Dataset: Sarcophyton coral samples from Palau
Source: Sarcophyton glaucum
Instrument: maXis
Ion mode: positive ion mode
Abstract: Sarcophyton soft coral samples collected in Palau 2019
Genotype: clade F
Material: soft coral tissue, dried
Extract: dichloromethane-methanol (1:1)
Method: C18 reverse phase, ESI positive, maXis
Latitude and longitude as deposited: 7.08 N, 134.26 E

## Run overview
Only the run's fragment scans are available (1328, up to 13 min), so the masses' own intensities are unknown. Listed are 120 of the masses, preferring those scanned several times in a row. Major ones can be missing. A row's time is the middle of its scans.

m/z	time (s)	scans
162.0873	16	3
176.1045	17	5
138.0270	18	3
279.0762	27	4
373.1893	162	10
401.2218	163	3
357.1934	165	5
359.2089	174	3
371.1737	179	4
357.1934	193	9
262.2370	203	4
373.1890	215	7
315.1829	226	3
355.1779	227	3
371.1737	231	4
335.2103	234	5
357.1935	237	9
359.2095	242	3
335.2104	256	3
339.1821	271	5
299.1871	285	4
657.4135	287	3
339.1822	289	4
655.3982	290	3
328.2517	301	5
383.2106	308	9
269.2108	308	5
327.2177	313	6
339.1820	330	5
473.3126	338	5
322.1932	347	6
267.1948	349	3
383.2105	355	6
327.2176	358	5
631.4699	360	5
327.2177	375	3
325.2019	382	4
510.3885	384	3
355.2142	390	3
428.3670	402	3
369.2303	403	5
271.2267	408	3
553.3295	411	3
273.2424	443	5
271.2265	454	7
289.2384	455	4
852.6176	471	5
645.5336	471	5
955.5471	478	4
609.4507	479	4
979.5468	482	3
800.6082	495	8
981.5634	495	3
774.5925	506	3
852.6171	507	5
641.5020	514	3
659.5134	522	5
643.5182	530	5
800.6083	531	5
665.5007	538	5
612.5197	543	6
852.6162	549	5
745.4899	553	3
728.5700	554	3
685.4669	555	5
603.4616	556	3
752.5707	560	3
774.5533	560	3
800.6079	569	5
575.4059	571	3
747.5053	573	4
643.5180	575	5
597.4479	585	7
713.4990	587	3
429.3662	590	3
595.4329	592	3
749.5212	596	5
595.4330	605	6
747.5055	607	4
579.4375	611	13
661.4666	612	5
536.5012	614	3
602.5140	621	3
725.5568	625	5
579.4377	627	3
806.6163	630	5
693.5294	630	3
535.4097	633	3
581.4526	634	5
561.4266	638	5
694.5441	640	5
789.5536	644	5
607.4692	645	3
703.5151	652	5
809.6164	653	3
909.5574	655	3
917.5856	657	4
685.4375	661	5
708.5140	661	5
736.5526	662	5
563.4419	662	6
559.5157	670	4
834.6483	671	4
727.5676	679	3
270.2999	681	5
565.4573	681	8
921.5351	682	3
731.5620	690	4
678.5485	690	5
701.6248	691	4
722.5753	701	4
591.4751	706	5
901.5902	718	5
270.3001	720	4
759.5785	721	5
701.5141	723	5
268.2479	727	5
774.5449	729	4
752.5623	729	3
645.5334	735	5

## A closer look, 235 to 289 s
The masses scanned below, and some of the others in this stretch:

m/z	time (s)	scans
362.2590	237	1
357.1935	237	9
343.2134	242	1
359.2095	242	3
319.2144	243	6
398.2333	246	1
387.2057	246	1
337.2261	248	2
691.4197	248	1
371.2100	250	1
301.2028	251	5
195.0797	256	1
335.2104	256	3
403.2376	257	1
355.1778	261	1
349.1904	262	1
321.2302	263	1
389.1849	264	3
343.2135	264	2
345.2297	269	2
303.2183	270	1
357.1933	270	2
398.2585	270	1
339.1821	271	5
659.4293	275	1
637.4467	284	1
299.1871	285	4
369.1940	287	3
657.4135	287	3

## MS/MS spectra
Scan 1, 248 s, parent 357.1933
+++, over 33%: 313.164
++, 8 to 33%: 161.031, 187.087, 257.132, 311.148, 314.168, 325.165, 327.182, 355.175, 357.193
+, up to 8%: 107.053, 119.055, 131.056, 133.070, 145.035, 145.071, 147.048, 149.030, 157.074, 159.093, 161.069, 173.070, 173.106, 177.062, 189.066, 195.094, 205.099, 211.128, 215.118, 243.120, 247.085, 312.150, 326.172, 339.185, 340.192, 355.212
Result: Neutral losses: CH2O to 327.182, CH4O to 325.165.

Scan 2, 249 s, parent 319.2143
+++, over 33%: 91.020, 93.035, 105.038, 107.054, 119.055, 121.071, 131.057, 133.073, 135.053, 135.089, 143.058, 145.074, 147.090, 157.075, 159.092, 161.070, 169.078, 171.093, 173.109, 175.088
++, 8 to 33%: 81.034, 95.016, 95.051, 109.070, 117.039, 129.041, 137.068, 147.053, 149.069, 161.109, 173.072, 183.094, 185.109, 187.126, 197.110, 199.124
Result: Fragments with one fitting formula: 159.092 C10H11N2+, 81.034 C5H5O+. Commonly read as 159.092 (tryptophan immonium), though other structures fit.

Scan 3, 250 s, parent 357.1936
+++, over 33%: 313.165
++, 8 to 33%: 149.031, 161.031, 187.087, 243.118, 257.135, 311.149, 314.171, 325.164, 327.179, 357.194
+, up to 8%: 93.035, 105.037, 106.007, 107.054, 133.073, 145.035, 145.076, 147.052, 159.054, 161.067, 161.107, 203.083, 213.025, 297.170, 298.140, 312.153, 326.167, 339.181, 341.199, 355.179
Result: Tentative composition C19H25N4O3+. Another ion of the same compound would help confirm this. (p = 0.50)

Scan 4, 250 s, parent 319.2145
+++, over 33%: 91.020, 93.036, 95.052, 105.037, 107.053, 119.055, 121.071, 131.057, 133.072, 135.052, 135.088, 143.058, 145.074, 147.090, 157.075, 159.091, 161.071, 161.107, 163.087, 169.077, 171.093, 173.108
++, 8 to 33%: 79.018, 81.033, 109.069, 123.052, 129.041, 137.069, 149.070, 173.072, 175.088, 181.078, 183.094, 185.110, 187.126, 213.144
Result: Fragments with one fitting formula: 173.108 C11H13N2+, 161.107 C10H13N2+, 159.091 C10H11N2+, 81.033 C5H5O+, 79.018 C5H3O+. Commonly read as 159.091 (tryptophan immonium), though other structures fit.

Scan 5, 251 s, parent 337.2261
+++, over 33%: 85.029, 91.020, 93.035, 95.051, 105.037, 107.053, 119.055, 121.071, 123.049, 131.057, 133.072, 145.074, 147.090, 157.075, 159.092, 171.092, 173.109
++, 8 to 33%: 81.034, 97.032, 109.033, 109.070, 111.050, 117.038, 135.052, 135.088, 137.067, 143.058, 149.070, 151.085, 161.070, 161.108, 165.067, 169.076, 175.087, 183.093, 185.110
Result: Fragments with one fitting formula: 171.092 C11H11N2+, 169.076 C11H9N2+, 159.092 C10H11N2+, 81.034 C5H5O+. Commonly read as 159.092 (tryptophan immonium), though other structures fit.

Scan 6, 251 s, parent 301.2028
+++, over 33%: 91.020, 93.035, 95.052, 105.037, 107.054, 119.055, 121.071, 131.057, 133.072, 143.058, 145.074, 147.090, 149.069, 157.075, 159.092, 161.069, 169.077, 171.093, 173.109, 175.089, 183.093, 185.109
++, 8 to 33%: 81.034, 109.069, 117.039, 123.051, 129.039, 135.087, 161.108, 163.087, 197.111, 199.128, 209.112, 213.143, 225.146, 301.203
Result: Fragments with one fitting formula: 161.108 C10H13N2+, 159.092 C10H11N2+. Commonly read as 159.092 (tryptophan immonium), though other structures fit.

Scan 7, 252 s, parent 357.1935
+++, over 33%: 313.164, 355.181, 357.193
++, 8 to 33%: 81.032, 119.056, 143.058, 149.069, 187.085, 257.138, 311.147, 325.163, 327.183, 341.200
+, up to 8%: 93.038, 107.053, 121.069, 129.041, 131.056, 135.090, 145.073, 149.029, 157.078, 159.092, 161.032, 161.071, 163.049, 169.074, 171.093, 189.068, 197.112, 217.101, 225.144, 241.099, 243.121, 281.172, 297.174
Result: Tentative composition C19H25N4O3+. Another ion of the same compound would help confirm this.

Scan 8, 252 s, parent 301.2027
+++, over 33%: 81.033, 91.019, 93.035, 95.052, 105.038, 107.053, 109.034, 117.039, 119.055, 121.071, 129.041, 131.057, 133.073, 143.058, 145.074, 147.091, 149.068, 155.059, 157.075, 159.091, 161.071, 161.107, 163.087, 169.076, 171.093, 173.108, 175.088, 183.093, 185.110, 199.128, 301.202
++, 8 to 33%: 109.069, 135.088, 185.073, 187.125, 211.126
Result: Fragments with one fitting formula: 169.076 C11H9N2+, 161.107 C10H13N2+, 159.091 C10H11N2+, 81.033 C5H5O+. Commonly read as 159.091 (tryptophan immonium), though other structures fit.

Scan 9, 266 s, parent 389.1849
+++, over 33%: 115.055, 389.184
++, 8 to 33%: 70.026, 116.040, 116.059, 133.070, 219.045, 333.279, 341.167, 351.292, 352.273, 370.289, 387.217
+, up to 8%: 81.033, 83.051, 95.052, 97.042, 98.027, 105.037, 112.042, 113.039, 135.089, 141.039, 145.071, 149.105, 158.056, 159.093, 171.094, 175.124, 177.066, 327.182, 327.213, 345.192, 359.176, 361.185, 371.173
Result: Tentative composition C24H25N2O3+. This scan alone may not settle the call.

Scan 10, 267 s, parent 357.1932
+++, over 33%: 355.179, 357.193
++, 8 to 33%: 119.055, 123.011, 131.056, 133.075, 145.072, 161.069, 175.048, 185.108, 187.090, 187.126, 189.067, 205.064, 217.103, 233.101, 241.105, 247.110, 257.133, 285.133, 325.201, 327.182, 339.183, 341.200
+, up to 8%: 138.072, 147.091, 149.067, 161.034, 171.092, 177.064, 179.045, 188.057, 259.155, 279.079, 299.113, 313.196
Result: Tentative formulas, best first: C17H30N2O4P+ 0.11. Neutral losses: H2O to 339.183, CH2O to 327.182. Fragments with one fitting formula: 171.092 C11H11N2+.

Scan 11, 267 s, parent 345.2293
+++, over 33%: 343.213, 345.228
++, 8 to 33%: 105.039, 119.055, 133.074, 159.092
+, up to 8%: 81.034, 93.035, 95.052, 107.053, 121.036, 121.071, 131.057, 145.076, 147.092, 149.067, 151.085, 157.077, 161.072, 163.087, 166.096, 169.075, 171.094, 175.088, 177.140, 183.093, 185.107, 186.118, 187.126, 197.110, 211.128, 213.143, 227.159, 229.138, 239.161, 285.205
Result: Tentative formulas, best first: C19H29N4O2+ 0.09. Fragments with one fitting formula: 159.092 C10H11N2+, 81.034 C5H5O+.

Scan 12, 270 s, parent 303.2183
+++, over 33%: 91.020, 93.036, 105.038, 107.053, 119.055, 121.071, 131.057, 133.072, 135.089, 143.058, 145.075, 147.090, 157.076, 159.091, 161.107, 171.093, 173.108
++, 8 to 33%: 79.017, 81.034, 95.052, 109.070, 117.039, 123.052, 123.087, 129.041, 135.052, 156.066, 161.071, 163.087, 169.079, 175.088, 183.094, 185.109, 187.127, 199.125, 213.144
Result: Fragments with one fitting formula: 173.108 C11H13N2+, 161.107 C10H13N2+, 157.076 C10H9N2+, 81.034 C5H5O+, 79.017 C5H3O+.

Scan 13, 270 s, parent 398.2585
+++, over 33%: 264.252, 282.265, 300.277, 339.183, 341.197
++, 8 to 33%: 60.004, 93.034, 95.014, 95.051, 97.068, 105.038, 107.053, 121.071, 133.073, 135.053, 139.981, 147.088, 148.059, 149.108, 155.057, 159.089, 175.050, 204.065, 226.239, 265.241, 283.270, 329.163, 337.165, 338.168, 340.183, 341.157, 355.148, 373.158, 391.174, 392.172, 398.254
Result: Fragments with one fitting formula: 149.108 C9H13N2+, 93.034 C6H5O+.

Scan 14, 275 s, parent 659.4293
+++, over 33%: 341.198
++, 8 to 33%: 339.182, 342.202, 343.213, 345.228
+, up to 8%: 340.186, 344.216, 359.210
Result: Tentative composition C40H60NaO6+. Another ion of the same compound would help confirm this.

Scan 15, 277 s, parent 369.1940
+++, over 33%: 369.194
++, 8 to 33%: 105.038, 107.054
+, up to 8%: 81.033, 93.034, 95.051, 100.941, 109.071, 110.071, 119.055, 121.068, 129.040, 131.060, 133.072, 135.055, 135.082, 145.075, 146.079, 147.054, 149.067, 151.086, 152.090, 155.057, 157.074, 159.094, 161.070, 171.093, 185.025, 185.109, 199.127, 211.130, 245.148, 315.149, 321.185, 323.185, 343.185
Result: Fragments with one fitting formula: 151.086 C8H11N2O+, 131.060 C8H7N2+, 110.071 C5H8N3+, 93.034 C6H5O+. Commonly read as 110.071 (histidine immonium), though other structures fit.

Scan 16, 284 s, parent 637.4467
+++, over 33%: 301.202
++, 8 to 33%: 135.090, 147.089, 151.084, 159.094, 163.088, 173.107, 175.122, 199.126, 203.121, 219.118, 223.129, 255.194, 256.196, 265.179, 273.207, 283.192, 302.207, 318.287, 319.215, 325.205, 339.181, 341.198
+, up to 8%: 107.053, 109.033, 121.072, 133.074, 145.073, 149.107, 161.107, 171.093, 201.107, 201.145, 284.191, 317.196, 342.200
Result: Tentative composition C40H61O6+.

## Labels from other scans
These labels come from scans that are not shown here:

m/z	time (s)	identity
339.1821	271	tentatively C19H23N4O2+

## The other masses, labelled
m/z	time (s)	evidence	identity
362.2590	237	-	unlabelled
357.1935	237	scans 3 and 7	tentatively C19H25N4O3+
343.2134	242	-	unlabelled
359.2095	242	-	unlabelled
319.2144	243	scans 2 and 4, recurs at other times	unlabelled (perhaps background, or a peak's tail)
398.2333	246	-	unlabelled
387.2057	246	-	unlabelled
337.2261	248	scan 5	unlabelled
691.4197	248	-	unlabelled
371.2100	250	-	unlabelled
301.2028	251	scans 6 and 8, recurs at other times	unlabelled (perhaps background, or a peak's tail)
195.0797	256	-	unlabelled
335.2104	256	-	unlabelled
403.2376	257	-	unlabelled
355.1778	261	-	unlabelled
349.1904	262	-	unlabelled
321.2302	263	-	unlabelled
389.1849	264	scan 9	tentatively C24H25N2O3+
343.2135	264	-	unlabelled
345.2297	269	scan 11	unlabelled
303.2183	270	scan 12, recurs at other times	unlabelled (perhaps background, or a peak's tail)
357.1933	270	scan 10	unlabelled
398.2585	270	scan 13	unlabelled
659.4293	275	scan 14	tentatively C40H60NaO6+
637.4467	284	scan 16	tentatively C40H61O6+
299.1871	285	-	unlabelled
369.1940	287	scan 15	unlabelled
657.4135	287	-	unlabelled